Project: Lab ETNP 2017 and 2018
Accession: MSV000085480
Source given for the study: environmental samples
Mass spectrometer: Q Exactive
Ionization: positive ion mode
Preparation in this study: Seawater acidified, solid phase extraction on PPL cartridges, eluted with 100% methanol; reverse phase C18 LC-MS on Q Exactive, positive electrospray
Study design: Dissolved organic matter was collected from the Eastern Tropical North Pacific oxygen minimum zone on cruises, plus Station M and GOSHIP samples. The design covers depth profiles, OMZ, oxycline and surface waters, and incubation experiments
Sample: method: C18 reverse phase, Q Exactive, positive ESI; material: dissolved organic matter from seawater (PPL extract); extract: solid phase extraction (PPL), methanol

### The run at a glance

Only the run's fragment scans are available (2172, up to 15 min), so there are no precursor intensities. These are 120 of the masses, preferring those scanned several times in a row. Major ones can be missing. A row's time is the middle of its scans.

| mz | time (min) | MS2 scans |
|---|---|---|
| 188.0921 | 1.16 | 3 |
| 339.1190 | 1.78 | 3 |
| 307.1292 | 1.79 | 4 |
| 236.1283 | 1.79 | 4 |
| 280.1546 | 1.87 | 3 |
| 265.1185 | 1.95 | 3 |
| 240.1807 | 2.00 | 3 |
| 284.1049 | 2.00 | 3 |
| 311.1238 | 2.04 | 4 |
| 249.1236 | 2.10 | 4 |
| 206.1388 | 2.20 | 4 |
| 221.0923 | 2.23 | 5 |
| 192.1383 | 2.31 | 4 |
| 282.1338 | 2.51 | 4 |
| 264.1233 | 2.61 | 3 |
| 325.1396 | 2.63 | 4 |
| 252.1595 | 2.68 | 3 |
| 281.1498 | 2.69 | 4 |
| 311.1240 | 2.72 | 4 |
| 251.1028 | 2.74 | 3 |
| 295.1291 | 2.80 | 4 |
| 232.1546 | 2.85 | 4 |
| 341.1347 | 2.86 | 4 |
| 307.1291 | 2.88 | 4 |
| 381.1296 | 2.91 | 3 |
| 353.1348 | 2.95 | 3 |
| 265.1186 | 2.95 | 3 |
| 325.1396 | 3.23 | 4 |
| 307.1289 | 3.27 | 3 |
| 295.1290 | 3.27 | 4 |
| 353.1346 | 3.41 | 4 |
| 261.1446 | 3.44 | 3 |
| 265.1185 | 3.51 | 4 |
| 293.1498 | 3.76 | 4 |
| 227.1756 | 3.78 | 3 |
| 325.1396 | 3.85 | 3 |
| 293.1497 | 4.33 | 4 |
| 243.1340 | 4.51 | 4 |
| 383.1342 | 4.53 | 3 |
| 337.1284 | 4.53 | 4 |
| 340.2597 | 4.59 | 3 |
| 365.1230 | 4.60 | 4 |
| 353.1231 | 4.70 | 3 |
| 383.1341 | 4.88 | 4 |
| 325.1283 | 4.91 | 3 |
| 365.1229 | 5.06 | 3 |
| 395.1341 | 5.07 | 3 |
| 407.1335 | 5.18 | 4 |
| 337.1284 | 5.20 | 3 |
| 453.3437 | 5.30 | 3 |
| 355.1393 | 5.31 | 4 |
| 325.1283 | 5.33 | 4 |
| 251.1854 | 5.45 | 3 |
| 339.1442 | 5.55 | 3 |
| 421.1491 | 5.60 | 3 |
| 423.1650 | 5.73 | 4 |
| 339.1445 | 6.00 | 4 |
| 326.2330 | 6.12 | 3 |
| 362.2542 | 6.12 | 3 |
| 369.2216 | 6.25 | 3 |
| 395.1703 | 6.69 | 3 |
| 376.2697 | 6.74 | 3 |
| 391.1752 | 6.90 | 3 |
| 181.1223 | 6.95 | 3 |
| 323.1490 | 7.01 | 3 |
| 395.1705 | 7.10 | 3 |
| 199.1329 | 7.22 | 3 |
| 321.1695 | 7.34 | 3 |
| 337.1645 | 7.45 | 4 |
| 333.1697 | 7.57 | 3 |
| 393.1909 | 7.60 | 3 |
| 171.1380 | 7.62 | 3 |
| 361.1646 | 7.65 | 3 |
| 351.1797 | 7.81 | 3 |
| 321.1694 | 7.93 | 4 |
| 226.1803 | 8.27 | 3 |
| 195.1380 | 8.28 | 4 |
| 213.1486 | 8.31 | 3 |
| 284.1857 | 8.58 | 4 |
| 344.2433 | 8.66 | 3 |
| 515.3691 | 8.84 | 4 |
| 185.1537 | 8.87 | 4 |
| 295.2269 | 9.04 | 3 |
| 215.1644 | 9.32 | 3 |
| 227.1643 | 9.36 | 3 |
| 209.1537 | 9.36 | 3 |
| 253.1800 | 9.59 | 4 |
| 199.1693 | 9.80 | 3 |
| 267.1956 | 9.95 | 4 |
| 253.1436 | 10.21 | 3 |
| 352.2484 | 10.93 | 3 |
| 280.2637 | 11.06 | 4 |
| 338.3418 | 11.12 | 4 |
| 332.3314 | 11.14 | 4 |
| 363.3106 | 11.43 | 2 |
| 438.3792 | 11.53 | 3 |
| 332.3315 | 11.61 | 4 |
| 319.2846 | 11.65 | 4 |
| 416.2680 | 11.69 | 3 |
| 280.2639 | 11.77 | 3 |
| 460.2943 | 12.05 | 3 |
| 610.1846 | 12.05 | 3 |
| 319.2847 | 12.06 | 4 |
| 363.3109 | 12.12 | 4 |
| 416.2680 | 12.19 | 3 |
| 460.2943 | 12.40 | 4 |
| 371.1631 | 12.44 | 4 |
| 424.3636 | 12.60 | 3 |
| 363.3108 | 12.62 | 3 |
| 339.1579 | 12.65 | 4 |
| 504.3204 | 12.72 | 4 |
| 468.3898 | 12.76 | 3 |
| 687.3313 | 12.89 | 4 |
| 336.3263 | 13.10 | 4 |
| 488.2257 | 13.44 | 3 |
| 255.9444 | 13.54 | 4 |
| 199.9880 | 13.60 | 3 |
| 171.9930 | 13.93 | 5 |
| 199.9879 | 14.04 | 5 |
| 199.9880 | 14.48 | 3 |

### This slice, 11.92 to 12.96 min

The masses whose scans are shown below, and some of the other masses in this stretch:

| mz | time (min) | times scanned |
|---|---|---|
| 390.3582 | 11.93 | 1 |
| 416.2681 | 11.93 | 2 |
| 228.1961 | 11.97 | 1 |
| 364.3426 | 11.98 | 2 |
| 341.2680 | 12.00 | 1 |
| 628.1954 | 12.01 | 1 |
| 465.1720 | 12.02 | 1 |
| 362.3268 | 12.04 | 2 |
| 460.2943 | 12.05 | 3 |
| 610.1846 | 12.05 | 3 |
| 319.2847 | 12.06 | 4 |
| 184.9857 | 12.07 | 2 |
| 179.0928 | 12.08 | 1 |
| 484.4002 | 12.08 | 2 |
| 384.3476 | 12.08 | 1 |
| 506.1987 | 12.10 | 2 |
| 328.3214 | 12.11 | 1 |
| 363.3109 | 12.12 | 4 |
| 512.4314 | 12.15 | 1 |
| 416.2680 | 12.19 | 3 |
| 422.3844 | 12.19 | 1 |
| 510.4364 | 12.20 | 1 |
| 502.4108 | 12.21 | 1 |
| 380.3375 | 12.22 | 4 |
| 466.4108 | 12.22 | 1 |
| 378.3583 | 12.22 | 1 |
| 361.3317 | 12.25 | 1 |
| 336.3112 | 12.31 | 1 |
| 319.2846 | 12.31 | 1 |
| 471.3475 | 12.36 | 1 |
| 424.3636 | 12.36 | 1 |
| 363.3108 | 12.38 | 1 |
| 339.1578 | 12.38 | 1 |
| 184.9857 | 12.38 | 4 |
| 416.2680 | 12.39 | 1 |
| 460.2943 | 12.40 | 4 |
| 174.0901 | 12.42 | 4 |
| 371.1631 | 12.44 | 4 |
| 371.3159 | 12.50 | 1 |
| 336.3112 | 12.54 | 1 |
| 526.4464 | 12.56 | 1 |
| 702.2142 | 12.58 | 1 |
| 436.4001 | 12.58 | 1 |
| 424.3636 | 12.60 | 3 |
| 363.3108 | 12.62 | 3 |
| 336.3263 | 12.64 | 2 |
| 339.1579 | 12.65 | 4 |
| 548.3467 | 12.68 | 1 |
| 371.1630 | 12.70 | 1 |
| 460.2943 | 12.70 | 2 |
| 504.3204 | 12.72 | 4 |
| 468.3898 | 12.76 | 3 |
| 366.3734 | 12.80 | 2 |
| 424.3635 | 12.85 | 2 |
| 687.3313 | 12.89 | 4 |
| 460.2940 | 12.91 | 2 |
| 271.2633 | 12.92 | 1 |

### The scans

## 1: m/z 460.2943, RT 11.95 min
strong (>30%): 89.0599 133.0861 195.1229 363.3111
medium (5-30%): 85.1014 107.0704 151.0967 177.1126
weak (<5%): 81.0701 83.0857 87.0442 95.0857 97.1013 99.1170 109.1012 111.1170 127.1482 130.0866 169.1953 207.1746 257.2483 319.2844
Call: [M+NH4]+ of C20H42O8S; probably CCCCCCCCCCCCOCCOCCOCCOCCOS(=O)(=O)O or a near isomer. Estimated probability 0.75. Likely class: Organic sulfuric acids and derivatives.
Peak assignments:
85.1014: C6H13+
89.0599: C4H9O2+
107.0704: C4H11O3+
133.0861: C6H13O3+
151.0967: C6H15O4+
177.1126: C8H17O4+
195.1229: C8H19O5+
257.2483: C16H33O2+
363.3111: C20H43O5+ (loss of H3NO3S)

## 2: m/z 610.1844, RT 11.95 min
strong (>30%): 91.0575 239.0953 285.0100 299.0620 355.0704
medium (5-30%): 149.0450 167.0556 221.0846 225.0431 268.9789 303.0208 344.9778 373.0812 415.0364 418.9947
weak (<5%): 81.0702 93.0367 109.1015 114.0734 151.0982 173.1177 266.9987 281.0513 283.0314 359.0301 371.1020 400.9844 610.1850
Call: Reads as siloxane background ion. Estimated probability 0.95.

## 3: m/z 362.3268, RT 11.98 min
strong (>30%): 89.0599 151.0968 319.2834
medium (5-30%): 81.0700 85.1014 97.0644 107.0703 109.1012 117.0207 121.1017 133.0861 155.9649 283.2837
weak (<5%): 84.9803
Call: The ion is C20H44NO4+. Estimated probability 0.98. Likely class: Organooxygen compounds.
Peak assignments:
81.0700: C6H9+
85.1014: C6H13+
97.0644: C6H9O+
107.0703: C4H11O3+
109.1012: C8H13+
121.1017: C9H13+
151.0968: C6H15O4+

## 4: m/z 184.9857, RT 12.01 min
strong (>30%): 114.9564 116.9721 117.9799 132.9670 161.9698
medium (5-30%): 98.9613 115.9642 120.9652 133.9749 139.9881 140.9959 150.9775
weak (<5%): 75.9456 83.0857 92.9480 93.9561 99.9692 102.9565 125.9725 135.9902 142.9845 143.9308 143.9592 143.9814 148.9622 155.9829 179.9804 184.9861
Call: Reads as inorganic or metal-containing ion. Estimated probability 0.80.

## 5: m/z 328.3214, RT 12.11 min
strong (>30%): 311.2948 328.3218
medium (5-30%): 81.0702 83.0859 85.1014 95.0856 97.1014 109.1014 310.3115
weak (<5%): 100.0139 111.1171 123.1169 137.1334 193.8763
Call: [M+H]+ of C20H41NO2; probably NAE 18:0, CCCCCCCCCCCCCCCCCC(=O)NCCO or a near isomer. Estimated probability 0.82. Likely class: Organonitrogen compounds.
Peak assignments:
81.0702: C6H9+
83.0859: C6H11+
85.1014: C6H13+
95.0856: C7H11+
97.1014: C7H13+
109.1014: C8H13+
111.1171: C8H15+
310.3115: C20H40NO+ (loss of H2O)
311.2948: C20H39O2+ (loss of NH3)
328.3218: C20H42NO2+ (precursor)

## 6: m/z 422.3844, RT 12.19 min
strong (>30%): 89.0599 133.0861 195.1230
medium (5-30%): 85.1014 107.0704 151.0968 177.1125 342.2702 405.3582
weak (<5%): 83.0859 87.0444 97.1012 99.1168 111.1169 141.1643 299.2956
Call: Tentatively 2-[2-[2-(2-pentadecoxyethoxy)ethoxy]ethoxy]ethanol, CCCCCCCCCCCCCCCOCCOCCOCCOCCO or a related isomer (C23H48O5, [M+NH4]+). Estimated probability 0.52. Likely class: Organooxygen compounds.
Peak assignments:
85.1014: C6H13+
97.1012: C7H13+
107.0704: C4H11O3+
151.0968: C6H15O4+
195.1230: C8H19O5+
405.3582: C23H49O5+ (loss of NH3)

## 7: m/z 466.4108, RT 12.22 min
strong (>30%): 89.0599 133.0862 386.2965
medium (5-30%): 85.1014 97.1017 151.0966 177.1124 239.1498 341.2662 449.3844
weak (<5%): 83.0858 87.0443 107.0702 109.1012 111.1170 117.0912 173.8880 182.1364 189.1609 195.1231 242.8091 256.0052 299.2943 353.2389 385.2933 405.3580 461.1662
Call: Tentatively CCCCCCCCCCCCCCCOCCOCCOCCOCCOCCO or a related isomer (C25H52O6, [M+NH4]+). Estimated probability 0.51.
Peak assignments:
85.1014: C6H13+
97.1017: C7H13+
151.0966: C6H15O4+
195.1231: C8H19O5+
239.1498: C10H23O6+
449.3844: C25H53O6+ (loss of NH3)

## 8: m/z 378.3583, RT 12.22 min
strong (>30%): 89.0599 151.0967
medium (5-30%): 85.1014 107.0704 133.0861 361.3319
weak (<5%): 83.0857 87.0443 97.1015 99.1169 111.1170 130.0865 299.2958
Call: Tentatively 2-[2-(2-pentadecoxyethoxy)ethoxy]ethanol, CCCCCCCCCCCCCCCOCCOCCOCCO or a related isomer (C21H44O4, [M+NH4]+). Estimated probability 0.66. Likely class: Organooxygen compounds.
Peak assignments:
85.1014: C6H13+
97.1015: C7H13+
107.0704: C4H11O3+
151.0967: C6H15O4+
361.3319: C21H45O4+ (loss of NH3)

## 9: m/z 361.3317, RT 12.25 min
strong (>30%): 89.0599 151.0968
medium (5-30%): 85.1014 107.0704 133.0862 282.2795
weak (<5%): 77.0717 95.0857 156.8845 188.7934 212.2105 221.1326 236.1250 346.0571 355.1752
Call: Elutes with scan 8, and together they fit one molecule, C21H44O4, as [M+NH4]+ there and [M+H]+ here. [M+H]+ of C21H44O4; probably 2-[2-(2-pentadecoxyethoxy)ethoxy]ethanol, CCCCCCCCCCCCCCCOCCOCCOCCO or a near isomer. Estimated probability 0.73. Likely class: Organooxygen compounds.
Peak assignments:
85.1014: C6H13+
107.0704: C4H11O3+
151.0968: C6H15O4+

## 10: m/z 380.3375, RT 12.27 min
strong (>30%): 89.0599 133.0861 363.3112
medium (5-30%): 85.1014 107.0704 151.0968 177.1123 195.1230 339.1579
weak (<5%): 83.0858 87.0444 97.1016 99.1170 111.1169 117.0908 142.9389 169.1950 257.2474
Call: [M+NH4]+ of C20H42O5; probably 3,6,9,12-Tetraoxatetracosan-1-ol, CCCCCCCCCCCCOCCOCCOCCOCCO or a near isomer. Estimated probability 0.83. Likely class: Organooxygen compounds.
Peak assignments:
85.1014: C6H13+
107.0704: C4H11O3+
151.0968: C6H15O4+
195.1230: C8H19O5+ (loss of C12H27N)
363.3112: C20H43O5+ (loss of NH3)

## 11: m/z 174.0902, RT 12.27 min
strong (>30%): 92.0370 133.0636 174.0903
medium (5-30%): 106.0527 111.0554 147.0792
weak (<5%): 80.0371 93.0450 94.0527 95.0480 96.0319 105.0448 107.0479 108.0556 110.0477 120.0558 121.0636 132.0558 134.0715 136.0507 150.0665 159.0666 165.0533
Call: Mass differences fit HCN to 147.0792. Fragments with one fitting formula: 132.0558 C7H6N3+. No confident formula. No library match.

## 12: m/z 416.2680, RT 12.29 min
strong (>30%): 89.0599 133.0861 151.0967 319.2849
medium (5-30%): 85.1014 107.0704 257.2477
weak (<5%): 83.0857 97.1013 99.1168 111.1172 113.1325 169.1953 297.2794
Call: [M+NH4]+ of C18H38O7S; probably 2-[2-(2-dodecoxyethoxy)ethoxy]ethyl hydrogen sulfate, CCCCCCCCCCCCOCCOCCOCCOS(=O)(=O)O or a near isomer. Estimated probability 0.70. Likely class: Organic sulfuric acids and derivatives.
Peak assignments:
85.1014: C6H13+
89.0599: C4H9O2+
107.0704: C4H11O3+
133.0861: C6H13O3+
151.0967: C6H15O4+
257.2477: C16H33O2+
319.2849: C18H39O4+ (loss of H3NO3S)

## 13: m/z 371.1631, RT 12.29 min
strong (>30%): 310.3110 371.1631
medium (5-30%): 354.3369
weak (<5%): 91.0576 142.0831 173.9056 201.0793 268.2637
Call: Reads as siloxane background ion. This scan alone may not settle the call. Estimated probability 0.93.

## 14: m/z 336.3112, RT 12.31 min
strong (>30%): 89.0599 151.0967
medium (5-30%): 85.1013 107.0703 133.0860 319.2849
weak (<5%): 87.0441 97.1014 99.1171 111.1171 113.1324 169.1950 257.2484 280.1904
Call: [M+NH4]+ of C18H38O4; probably Triethylene Glycol Monododecyl Ether, CCCCCCCCCCCCOCCOCCOCCO or a near isomer. Estimated probability 0.72.
Peak assignments:
85.1013: C6H13+
107.0703: C4H11O3+
151.0967: C6H15O4+ (loss of C12H27N)
319.2849: C18H39O4+ (loss of NH3)

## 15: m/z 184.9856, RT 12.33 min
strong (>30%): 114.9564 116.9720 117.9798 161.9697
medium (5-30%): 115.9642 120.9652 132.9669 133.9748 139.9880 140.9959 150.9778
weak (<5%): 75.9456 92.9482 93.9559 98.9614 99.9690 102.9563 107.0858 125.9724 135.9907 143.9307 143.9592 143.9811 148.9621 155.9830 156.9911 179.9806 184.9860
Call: Reads as inorganic or metal-containing ion. Estimated probability 0.80.

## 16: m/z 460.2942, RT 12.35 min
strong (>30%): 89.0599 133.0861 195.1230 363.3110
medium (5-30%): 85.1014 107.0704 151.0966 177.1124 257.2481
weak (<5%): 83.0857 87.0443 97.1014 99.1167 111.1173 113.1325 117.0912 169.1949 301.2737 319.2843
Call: [M+NH4]+ of C20H42O8S; probably CCCCCCCCCCCCOCCOCCOCCOCCOS(=O)(=O)O or a near isomer. Estimated probability 0.75. Likely class: Organic sulfuric acids and derivatives.
Peak assignments:
85.1014: C6H13+
89.0599: C4H9O2+
107.0704: C4H11O3+
133.0861: C6H13O3+
151.0966: C6H15O4+
177.1124: C8H17O4+
195.1230: C8H19O5+
257.2481: C16H33O2+
363.3110: C20H43O5+ (loss of H3NO3S)

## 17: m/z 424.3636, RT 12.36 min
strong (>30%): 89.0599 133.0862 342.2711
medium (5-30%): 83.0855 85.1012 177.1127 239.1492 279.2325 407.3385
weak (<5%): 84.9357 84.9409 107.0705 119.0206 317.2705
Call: [M+NH4]+ of C22H46O6; probably Laureth-5, CCCCCCCCCCCCOCCOCCOCCOCCOCCO or a near isomer. Estimated probability 0.79. Likely class: Organooxygen compounds.
Peak assignments:
83.0855: C6H11+
85.1012: C6H13+
107.0705: C4H11O3+
239.1492: C10H23O6+ (loss of C12H27N)

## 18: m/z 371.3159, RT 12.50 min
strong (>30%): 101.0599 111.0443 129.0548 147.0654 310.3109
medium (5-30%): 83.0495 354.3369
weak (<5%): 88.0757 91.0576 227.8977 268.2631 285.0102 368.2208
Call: Tentatively Di(2-ethylhexyl) adipate, CCCCC(CC)COC(=O)CCCCC(=O)OCC(CC)CCCC (C22H42O4, [M+H]+). Estimated probability 0.69. Likely class: Fatty Acyls.
Peak assignments:
83.0495: C5H7O+
101.0599: C5H9O2+
111.0443: C6H7O2+
129.0548: C6H9O3+
147.0654: C6H11O4+
Structure candidates for C22H42O4 [M+H]+, most likely first:
Di(2-ethylhexyl) adipate, CCCCC(CC)COC(=O)CCCCC(=O)OCC(CC)CCCC, p=0.69
bis(2,2,4-trimethylpentyl) hexanedioate, CC(C)CC(C)(C)COC(=O)CCCCC(=O)OCC(C)(C)CC(C)C, p=0.05
Dioctyl adipate, CCCCCCCCOC(=O)CCCCC(=O)OCCCCCCCC, p=0.04
not listed, p=0.22

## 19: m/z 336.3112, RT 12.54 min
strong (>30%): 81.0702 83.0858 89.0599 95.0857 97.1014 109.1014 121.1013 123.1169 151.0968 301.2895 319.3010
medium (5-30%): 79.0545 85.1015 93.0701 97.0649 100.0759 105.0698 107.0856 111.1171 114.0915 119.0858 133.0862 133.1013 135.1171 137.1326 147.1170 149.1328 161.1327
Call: [M+NH4]+ of C18H38O4; probably Triethylene Glycol Monododecyl Ether, CCCCCCCCCCCCOCCOCCOCCO or a near isomer. Estimated probability 0.75.
Peak assignments:
79.0545: C6H7+
81.0702: C6H9+
83.0858: C6H11+
85.1015: C6H13+
93.0701: C7H9+
95.0857: C7H11+
97.0649: C6H9O+
97.1014: C7H13+
105.0698: C8H9+
107.0856: C8H11+
109.1014: C8H13+
111.1171: C8H15+
119.0858: C9H11+
121.1013: C9H13+
123.1169: C9H15+
133.1013: C10H13+
135.1171: C10H15+
137.1326: C10H17+
147.1170: C11H15+
149.1328: C11H17+
151.0968: C6H15O4+ (loss of C12H27N)
161.1327: C12H17+

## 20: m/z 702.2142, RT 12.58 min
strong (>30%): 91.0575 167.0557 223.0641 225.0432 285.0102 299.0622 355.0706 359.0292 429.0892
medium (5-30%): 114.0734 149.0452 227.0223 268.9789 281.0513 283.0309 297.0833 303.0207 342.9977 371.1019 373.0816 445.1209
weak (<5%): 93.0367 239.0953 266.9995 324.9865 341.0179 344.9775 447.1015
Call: Reads as siloxane background ion. Estimated probability 0.95.

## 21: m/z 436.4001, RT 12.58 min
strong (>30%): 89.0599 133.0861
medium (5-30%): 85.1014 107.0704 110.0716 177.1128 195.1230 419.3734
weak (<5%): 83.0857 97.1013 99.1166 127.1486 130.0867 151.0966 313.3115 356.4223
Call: [M+NH4]+ of C24H50O5; probably 2-[2-[2-(2-hexadecoxyethoxy)ethoxy]ethoxy]ethanol, CCCCCCCCCCCCCCCCOCCOCCOCCOCCO or a near isomer. Estimated probability 0.73. Likely class: Organooxygen compounds.
Peak assignments:
85.1014: C6H13+
107.0704: C4H11O3+
151.0966: C6H15O4+
195.1230: C8H19O5+
419.3734: C24H51O5+ (loss of NH3)

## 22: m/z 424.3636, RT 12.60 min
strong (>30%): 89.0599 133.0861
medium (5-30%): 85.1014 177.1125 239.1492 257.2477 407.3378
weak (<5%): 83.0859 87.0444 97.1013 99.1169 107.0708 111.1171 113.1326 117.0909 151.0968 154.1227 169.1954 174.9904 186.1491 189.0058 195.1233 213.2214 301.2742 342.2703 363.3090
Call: [M+NH4]+ of C22H46O6; probably Laureth-5, CCCCCCCCCCCCOCCOCCOCCOCCOCCO or a near isomer. Estimated probability 0.82. Likely class: Organooxygen compounds.
Peak assignments:
85.1014: C6H13+
107.0708: C4H11O3+
239.1492: C10H23O6+ (loss of C12H27N)
407.3378: C22H47O6+ (loss of NH3)

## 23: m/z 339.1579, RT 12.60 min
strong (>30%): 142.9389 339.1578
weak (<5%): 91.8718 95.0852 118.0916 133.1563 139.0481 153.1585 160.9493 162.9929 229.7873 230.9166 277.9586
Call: Best ion formula, uncertain: C14H28O7P+. Possibly formed in the source.

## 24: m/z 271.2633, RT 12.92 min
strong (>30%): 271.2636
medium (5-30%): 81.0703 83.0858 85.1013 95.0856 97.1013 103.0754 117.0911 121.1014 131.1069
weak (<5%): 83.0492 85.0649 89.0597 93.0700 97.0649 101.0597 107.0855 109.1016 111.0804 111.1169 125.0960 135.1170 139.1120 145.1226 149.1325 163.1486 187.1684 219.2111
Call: Ion C17H35O2+, likely [M+H]+ of C17H34O2; structure open. Estimated probability 0.98. Likely class: Fatty Acyls.
Peak assignments:
81.0703: C6H9+
83.0492: C5H7O+
83.0858: C6H11+ (loss of C11H24O2)
85.0649: C5H9O+ (loss of C12H26O)
85.1013: C6H13+ (loss of C11H22O2)
93.0700: C7H9+
95.0856: C7H11+
97.0649: C6H9O+
97.1013: C7H13+ (loss of C10H22O2)
101.0597: C5H9O2+ (loss of C12H26)
103.0754: C5H11O2+ (loss of C12H24)
107.0855: C8H11+
109.1016: C8H13+
111.0804: C7H11O+
111.1169: C8H15+ (loss of C9H20O2)
117.0911: C6H13O2+ (loss of C11H22)
121.1014: C9H13+
125.0960: C8H13O+
131.1069: C7H15O2+ (loss of C10H20)
135.1170: C10H15+
139.1120: C9H15O+
145.1226: C8H17O2+ (loss of C9H18)
149.1325: C11H17+
219.2111: C16H27+
271.2636: C17H35O2+ (precursor)
Structure candidates for C17H34O2 [M+H]+, most likely first:
Methyl hexadecanoate, CCCCCCCCCCCCCCCC(=O)OC, p=0.19
not listed, p=0.81

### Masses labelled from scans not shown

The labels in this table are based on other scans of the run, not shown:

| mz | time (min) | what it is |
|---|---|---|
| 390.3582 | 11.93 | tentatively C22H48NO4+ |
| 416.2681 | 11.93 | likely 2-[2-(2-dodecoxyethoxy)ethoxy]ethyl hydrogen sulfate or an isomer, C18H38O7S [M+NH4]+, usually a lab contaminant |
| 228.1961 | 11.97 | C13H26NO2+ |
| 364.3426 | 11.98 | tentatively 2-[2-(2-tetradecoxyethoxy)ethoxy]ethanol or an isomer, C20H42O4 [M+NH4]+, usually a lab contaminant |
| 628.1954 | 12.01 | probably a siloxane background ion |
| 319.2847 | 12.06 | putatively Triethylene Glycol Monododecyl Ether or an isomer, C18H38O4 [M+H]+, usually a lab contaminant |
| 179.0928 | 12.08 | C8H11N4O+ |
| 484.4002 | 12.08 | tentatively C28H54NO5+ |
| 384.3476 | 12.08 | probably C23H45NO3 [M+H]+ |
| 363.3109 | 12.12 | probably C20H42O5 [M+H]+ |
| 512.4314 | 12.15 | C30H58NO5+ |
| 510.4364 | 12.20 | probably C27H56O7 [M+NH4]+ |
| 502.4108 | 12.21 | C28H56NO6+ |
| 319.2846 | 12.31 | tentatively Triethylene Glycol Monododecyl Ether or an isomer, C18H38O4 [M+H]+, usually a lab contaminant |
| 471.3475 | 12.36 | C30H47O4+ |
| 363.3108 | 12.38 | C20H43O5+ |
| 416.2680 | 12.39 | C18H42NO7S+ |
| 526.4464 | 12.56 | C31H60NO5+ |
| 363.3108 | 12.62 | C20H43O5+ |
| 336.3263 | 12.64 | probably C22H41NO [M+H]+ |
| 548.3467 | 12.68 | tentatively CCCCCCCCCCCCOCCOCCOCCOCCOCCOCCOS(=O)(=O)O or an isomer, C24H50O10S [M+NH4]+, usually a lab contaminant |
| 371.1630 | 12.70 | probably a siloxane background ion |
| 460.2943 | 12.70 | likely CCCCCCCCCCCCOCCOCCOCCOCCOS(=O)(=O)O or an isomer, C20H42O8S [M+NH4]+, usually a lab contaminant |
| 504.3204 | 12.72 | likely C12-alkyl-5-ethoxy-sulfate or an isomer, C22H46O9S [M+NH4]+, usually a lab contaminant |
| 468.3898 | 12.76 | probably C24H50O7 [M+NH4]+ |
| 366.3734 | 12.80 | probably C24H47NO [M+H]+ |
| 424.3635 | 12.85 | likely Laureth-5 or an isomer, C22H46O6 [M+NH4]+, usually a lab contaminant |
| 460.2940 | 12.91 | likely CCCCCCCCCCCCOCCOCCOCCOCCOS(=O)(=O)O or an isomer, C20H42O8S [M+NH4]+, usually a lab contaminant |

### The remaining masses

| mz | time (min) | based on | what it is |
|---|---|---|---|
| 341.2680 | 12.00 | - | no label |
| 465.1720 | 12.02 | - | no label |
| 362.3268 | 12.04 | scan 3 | C20H44NO4+ |
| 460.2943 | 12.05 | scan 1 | likely CCCCCCCCCCCCOCCOCCOCCOCCOS(=O)(=O)O or an isomer, C20H42O8S [M+NH4]+, usually a lab contaminant |
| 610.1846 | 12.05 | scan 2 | probably a siloxane background ion |
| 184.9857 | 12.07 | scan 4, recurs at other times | probably an inorganic or metal-containing ion (perhaps background, or a peak's tail) |
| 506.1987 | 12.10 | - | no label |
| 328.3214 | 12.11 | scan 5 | likely NAE 18:0 or an isomer, C20H41NO2 [M+H]+ |
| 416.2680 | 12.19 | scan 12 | likely 2-[2-(2-dodecoxyethoxy)ethoxy]ethyl hydrogen sulfate or an isomer, C18H38O7S [M+NH4]+, usually a lab contaminant |
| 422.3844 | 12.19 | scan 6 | tentatively 2-[2-[2-(2-pentadecoxyethoxy)ethoxy]ethoxy]ethanol or an isomer, C23H48O5 [M+NH4]+, usually a lab contaminant |
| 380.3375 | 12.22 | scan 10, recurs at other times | likely 3,6,9,12-Tetraoxatetracosan-1-ol or an isomer, C20H42O5 [M+NH4]+, usually a lab contaminant (perhaps background, or a peak's tail) |
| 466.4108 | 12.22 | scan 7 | tentatively CCCCCCCCCCCCCCCOCCOCCOCCOCCOCCO or an isomer, C25H52O6 [M+NH4]+, usually a lab contaminant |
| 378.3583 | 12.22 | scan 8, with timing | probably [M+NH4]+ of the molecule that gives 361.3317 (likely 2-[2-(2-pentadecoxyethoxy)ethoxy]ethanol or an isomer), usually a lab contaminant |
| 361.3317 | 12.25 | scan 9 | likely 2-[2-(2-pentadecoxyethoxy)ethoxy]ethanol or an isomer, C21H44O4 [M+H]+, usually a lab contaminant |
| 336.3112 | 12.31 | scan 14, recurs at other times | likely Triethylene Glycol Monododecyl Ether or an isomer, C18H38O4 [M+NH4]+, usually a lab contaminant (perhaps background, or a peak's tail) |
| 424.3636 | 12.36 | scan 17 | likely Laureth-5 or an isomer, C22H46O6 [M+NH4]+, usually a lab contaminant |
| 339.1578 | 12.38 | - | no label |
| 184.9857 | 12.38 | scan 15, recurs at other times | probably an inorganic or metal-containing ion (perhaps background, or a peak's tail) |
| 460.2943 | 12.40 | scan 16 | likely CCCCCCCCCCCCOCCOCCOCCOCCOS(=O)(=O)O or an isomer, C20H42O8S [M+NH4]+, usually a lab contaminant |
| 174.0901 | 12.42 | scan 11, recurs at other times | no label (perhaps background, or a peak's tail) |
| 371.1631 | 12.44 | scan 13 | probably a siloxane background ion |
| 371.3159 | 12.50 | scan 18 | tentatively Di(2-ethylhexyl) adipate, C22H42O4 [M+H]+, usually a lab contaminant |
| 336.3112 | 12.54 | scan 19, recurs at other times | likely Triethylene Glycol Monododecyl Ether or an isomer, C18H38O4 [M+NH4]+, usually a lab contaminant (perhaps background, or a peak's tail) |
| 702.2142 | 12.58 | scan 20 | probably a siloxane background ion |
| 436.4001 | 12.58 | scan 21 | likely 2-[2-[2-(2-hexadecoxyethoxy)ethoxy]ethoxy]ethanol or an isomer, C24H50O5 [M+NH4]+, usually a lab contaminant |
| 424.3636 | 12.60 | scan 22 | likely Laureth-5 or an isomer, C22H46O6 [M+NH4]+, usually a lab contaminant |
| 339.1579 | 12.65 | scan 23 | tentatively C14H28O7P+ |
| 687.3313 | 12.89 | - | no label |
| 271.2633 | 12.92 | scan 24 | probably C17H34O2 [M+H]+ |

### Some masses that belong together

- At 12.25 min, 2 masses probably come from one molecule, likely 2-[2-(2-pentadecoxyethoxy)ethoxy]ethanol or an isomer (C21H44O4), usually a lab contaminant: 361.3317 [M+H]+ and 378.3583 [M+NH4]+.